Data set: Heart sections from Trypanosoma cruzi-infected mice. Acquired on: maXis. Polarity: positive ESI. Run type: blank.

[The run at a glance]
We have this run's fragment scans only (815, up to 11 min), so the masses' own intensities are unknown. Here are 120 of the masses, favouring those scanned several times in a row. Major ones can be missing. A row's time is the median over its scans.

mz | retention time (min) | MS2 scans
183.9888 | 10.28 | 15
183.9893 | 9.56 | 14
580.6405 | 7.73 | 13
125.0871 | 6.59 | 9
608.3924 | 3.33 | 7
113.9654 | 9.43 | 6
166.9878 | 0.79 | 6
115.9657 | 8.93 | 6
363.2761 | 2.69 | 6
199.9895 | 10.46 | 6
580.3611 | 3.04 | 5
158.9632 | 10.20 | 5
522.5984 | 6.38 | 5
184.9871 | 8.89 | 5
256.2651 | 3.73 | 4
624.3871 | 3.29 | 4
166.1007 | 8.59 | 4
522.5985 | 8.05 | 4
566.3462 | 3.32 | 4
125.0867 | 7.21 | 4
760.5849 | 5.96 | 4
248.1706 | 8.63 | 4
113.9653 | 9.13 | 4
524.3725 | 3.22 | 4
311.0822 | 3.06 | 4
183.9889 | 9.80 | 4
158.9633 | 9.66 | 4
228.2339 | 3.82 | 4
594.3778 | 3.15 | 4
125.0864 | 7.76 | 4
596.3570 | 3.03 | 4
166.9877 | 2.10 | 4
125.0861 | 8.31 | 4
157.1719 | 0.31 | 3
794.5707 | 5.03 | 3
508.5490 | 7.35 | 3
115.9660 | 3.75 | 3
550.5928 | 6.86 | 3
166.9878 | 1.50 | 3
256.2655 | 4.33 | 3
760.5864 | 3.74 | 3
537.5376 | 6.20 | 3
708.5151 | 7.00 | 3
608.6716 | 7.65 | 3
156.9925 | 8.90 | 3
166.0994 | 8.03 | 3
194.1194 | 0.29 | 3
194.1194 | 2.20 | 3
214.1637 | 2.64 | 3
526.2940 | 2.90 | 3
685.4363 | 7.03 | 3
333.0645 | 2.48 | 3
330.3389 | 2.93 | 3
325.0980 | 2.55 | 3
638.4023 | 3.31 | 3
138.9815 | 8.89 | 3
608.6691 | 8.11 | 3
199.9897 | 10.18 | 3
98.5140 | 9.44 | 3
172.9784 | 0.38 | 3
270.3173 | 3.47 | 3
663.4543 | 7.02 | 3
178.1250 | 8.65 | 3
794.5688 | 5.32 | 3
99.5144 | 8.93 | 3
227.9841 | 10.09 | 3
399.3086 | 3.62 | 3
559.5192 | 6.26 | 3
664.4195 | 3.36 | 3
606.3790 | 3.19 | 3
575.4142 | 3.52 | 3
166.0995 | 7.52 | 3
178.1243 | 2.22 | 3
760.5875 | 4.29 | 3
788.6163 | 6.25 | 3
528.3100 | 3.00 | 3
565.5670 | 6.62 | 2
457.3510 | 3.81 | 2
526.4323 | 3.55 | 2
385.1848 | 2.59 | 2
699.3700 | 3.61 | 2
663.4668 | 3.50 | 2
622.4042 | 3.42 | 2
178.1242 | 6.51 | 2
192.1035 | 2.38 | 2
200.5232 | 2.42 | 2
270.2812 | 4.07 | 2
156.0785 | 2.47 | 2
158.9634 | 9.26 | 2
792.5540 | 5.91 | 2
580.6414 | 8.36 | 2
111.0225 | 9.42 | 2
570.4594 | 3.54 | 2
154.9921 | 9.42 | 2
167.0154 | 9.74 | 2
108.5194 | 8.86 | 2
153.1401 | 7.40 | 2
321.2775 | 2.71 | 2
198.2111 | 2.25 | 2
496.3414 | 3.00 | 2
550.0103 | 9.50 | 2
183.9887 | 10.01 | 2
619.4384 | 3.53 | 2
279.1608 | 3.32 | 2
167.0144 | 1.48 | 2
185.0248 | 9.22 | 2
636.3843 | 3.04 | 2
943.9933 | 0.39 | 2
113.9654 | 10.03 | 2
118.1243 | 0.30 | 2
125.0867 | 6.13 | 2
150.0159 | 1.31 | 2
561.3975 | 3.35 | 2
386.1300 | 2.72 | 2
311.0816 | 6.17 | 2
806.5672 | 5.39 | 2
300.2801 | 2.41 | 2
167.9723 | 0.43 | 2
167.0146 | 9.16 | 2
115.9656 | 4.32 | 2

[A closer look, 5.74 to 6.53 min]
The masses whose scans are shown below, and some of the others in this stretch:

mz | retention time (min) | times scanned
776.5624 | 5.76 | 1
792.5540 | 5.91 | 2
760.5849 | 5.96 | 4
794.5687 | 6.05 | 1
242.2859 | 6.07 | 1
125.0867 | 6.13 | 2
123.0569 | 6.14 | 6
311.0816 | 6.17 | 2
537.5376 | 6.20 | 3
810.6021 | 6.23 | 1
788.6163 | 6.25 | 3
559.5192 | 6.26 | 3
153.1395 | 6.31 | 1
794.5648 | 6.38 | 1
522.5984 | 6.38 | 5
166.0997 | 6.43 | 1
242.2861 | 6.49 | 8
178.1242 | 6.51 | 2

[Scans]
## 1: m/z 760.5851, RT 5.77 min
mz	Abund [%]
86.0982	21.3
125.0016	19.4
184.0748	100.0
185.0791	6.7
[M+H]+ of PC 34:1, C42H82NO8P (rule-based lipid annotation).
Annotated peaks:
  125.0016 C2H6O4P+
  86.0982 C5H12N+

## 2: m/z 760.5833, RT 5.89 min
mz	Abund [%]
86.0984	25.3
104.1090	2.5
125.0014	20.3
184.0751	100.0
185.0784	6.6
phosphatidylcholine; PC 34:1; C42H82NO8P; [M+H]+. Only the total of carbons and double bonds is known.
Annotated peaks:
  125.0014 C2H6O4P+
  86.0984 C5H12N+

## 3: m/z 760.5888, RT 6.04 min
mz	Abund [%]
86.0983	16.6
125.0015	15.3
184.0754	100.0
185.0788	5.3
Fragments are those of a phosphatidylcholine. Mass fits PC 34:1, C42H82NO8P, as [M+H]+.
Annotated peaks:
  125.0015 C2H6O4P+
  86.0983 C5H12N+

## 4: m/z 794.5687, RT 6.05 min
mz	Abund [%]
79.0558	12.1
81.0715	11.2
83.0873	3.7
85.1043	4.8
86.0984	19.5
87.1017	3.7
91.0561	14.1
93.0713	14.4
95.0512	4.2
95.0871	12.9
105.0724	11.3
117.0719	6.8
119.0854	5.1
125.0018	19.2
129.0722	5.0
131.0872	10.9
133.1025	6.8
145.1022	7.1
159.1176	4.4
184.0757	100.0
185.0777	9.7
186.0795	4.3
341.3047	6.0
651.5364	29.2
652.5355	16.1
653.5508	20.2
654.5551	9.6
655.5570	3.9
Composition C45H81NO8P+; not identified further. (p = 0.97). Class: Glycerophospholipids.
Annotated peaks:
  653.5508 C43H73O4+
  341.3047 C21H41O3+
  159.1176 C12H15+
  145.1022 C11H13+
  133.1025 C10H13+
  131.0872 C10H11+
  119.0854 C9H11+
  117.0719 C9H9+
  95.0871 C7H11+
  93.0713 C7H9+
  91.0561 C7H7+
  86.0984 C5H12N+
  81.0715 C6H9+
  79.0558 C6H7+

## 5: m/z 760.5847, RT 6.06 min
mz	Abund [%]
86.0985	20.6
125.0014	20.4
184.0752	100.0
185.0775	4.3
[M+H]+ of PC 34:1, C42H82NO8P (rule-based lipid annotation).
Annotated peaks:
  125.0014 C2H6O4P+

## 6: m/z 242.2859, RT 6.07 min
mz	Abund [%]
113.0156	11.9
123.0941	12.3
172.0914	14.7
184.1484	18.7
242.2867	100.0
Best ion formula, uncertain: C16H36N+.

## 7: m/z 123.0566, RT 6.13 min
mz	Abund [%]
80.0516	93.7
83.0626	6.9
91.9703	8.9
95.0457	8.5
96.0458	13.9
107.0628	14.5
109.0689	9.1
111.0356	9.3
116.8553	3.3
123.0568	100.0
Composition C6H7N2O+; not identified further. A better scan would help confirm this.

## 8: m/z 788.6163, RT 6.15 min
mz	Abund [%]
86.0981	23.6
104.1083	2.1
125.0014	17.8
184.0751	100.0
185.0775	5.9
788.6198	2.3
Level 3: PC 36:1 | C44H86NO8P | [M+H]+.
Annotated peaks:
  788.6198 precursor
  125.0014 C2H6O4P+
  86.0981 C5H12N+

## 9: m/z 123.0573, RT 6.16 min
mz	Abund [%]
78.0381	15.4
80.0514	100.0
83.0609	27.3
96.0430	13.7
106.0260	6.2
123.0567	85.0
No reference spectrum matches. Formula: undetermined. Mass differences fit HNCO to 80.0514. By mass alone: 80.0514 C5H6N+.

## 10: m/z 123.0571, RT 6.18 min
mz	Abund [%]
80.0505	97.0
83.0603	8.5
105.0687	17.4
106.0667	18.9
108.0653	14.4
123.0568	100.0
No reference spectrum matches. Formula: undetermined. Mass differences fit HNCO to 80.0505. By mass alone: 80.0505 C5H6N+.

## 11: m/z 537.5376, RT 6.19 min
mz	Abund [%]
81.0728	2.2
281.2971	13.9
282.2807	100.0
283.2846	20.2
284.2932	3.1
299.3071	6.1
Tentatively N-[2-(hexadecanoylamino)ethyl]hexadecanamide, CCCCCCCCCCCCCCCC(=O)NCCNC(=O)CCCCCCCCCCCCCCC or a related isomer (C34H68N2O2, [M+H]+). (p = 0.67).
Annotated peaks:
  299.3071 C18H39N2O+
  282.2807 C18H36NO+
  281.2971 C18H37N2+

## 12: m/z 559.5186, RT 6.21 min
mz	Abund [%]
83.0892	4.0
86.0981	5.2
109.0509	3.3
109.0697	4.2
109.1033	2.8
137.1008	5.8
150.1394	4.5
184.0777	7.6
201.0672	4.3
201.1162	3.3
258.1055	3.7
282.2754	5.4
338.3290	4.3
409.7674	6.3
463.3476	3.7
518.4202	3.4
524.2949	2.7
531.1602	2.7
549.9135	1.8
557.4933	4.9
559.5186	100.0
Elutes with scan 11, and the two masses fit one molecule, C34H68N2O2, as [M+H]+ there and [M+Na]+ here. That would make the ion C34H68N2NaO2+.

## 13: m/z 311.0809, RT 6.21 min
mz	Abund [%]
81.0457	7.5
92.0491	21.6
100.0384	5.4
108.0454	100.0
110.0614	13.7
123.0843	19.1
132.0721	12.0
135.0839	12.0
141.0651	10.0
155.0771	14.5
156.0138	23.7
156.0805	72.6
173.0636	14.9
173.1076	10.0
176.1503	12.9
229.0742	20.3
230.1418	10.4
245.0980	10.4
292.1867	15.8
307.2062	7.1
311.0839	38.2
[M+H]+ of C12H14N4O4S; probably Sulfadimethoxine, COc1cc(NS(=O)(=O)c2ccc(N)cc2)nc(OC)n1 or a near isomer. (p = 0.88).
Annotated peaks:
  311.0839 precursor
  173.1076 C11H13N2+
  173.0636 C8H13O2S+
  156.0805 C11H10N+
  141.0651 C6H9N2O2+
  110.0614 C6H8NO+
  108.0454 C6H6NO+
  100.0384 C4H6NO2+
  92.0491 C6H6N+
  81.0457 C4H5N2+
Chance of each structure for C12H14N4O4S [M+H]+:
  Sulfadimethoxine, COc1cc(NS(=O)(=O)c2ccc(N)cc2)nc(OC)n1 (39%)
  sulphamoprine, COc1cc(OC)nc(NS(=O)(=O)c2ccc(N)cc2)n1 (6%)
  Sulfadoxine, COc1ncnc(NS(=O)(=O)c2ccc(N)cc2)c1OC (6%)
  not listed (49%)

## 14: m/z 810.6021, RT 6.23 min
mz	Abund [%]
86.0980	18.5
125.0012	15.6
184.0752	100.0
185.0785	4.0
Appears at about the same time as scan 8, and the two masses fit one molecule, C44H86NO8P, as [M+H]+ there and [M+Na]+ here. From this scan alone: Lipid: PC 38:4 (C46H84NO8P, [M+H]+).
Annotated peaks:
  125.0012 C2H6O4P+
  86.0980 C5H12N+

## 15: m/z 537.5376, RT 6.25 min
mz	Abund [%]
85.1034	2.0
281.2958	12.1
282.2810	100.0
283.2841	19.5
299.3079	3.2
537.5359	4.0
Tentatively N-[2-(hexadecanoylamino)ethyl]hexadecanamide, CCCCCCCCCCCCCCCC(=O)NCCNC(=O)CCCCCCCCCCCCCCC or a related isomer (C34H68N2O2, [M+H]+). (p = 0.68). Class: Fatty Acyls.
Annotated peaks:
  537.5359 precursor
  282.2810 C18H36NO+
  281.2958 C18H37N2+

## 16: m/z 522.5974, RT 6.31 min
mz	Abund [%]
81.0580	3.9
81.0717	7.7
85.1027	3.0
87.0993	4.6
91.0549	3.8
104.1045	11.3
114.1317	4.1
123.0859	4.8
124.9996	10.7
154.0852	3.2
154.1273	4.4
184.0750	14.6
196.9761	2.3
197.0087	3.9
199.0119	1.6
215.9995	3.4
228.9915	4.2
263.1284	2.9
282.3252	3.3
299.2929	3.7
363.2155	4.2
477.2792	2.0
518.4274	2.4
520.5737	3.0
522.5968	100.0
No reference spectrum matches. Formula: undetermined. By mass alone: 85.1027 C6H13+, 81.0717 C6H9+.

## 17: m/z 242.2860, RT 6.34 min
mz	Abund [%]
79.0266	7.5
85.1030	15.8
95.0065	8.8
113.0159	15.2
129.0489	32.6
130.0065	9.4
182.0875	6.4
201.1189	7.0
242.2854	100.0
Composition C16H36N+; not identified further. A better scan would help confirm this.

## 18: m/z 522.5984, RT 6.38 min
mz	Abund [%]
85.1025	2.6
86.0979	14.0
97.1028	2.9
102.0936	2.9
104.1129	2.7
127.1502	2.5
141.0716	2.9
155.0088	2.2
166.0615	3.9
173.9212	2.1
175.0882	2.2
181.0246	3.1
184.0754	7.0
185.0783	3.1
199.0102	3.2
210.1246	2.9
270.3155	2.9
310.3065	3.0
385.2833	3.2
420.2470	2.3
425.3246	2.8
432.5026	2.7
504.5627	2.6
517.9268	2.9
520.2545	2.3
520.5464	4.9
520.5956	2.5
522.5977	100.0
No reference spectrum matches. Formula: undetermined. By mass alone: 97.1028 C7H13+, 86.0979 C5H12N+, 85.1025 C6H13+.

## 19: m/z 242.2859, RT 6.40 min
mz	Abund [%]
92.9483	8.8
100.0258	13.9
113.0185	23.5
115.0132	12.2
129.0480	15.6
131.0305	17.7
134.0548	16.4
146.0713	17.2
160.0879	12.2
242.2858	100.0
Best ion formula, uncertain: C16H36N+. A better scan would help confirm this. Much of the strong signal is not assigned to this ion.

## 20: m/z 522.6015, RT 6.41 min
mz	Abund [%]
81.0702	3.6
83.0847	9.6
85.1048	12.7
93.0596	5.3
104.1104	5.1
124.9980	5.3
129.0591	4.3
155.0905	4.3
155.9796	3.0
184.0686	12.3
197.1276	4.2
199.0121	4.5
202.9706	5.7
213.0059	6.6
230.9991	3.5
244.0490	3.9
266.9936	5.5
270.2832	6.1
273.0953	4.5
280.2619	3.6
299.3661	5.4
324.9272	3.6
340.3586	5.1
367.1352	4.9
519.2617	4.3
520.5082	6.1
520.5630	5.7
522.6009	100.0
Best ion formula, uncertain: C36H76N+. A better scan would help confirm this.

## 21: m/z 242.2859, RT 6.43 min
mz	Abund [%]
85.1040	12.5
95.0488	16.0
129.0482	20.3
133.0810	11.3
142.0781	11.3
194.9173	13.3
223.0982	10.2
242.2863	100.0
Composition C16H36N+; not identified further. A better scan would help confirm this.

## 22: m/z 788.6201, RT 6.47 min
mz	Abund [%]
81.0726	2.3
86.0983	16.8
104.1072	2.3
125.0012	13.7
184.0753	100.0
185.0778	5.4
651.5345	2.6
[M+H]+ of PC 36:1, C44H86NO8P (rule-based lipid annotation).
Annotated peaks:
  125.0012 C2H6O4P+
  86.0983 C5H12N+

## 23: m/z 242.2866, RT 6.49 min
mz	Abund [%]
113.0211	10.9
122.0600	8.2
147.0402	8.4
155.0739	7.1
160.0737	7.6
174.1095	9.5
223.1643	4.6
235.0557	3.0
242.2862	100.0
Best ion formula, uncertain: C16H36N+. A better scan would help confirm this.

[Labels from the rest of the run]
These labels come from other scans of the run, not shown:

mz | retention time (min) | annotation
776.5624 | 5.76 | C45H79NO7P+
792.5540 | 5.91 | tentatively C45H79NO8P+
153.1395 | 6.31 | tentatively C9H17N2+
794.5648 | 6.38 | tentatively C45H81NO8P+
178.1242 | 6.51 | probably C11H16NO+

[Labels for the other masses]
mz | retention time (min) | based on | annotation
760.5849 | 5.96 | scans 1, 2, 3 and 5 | PC 34:1, C42H82NO8P [M+H]+
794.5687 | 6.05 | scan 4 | C45H81NO8P+
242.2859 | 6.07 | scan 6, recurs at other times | tentatively C16H36N+ (perhaps background, or a peak's tail)
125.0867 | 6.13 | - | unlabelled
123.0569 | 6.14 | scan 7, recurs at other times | probably C6H7N2O+ (perhaps background, or a peak's tail)
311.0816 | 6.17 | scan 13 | likely Sulfadimethoxine or an isomer, C12H14N4O4S [M+H]+, often an added standard
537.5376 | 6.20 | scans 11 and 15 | tentatively N-[2-(hexadecanoylamino)ethyl]hexadecanamide or an isomer, C34H68N2O2 [M+H]+, usually a lab contaminant
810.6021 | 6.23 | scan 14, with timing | PC 38:4, C46H84NO8P [M+H]+, though it may just be [M+Na]+ of the molecule that gives 788.6163 (PC 36:1)
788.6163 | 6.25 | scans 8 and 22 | PC 36:1, C44H86NO8P [M+H]+
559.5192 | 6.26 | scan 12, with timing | probably [M+Na]+ of the molecule that gives 537.5376 (tentatively N-[2-(hexadecanoylamino)ethyl]hexadecanamide or an isomer), usually a lab contaminant
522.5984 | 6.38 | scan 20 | tentatively C36H76N+
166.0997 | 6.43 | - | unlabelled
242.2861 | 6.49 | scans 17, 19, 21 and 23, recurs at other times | probably C16H36N+ (perhaps background, or a peak's tail)

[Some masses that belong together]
- At 6.20 min, 2 masses probably come from one molecule, tentatively N-[2-(hexadecanoylamino)ethyl]hexadecanamide or an isomer (C34H68N2O2), usually a lab contaminant: 537.5376 [M+H]+ and 559.5192 [M+Na]+.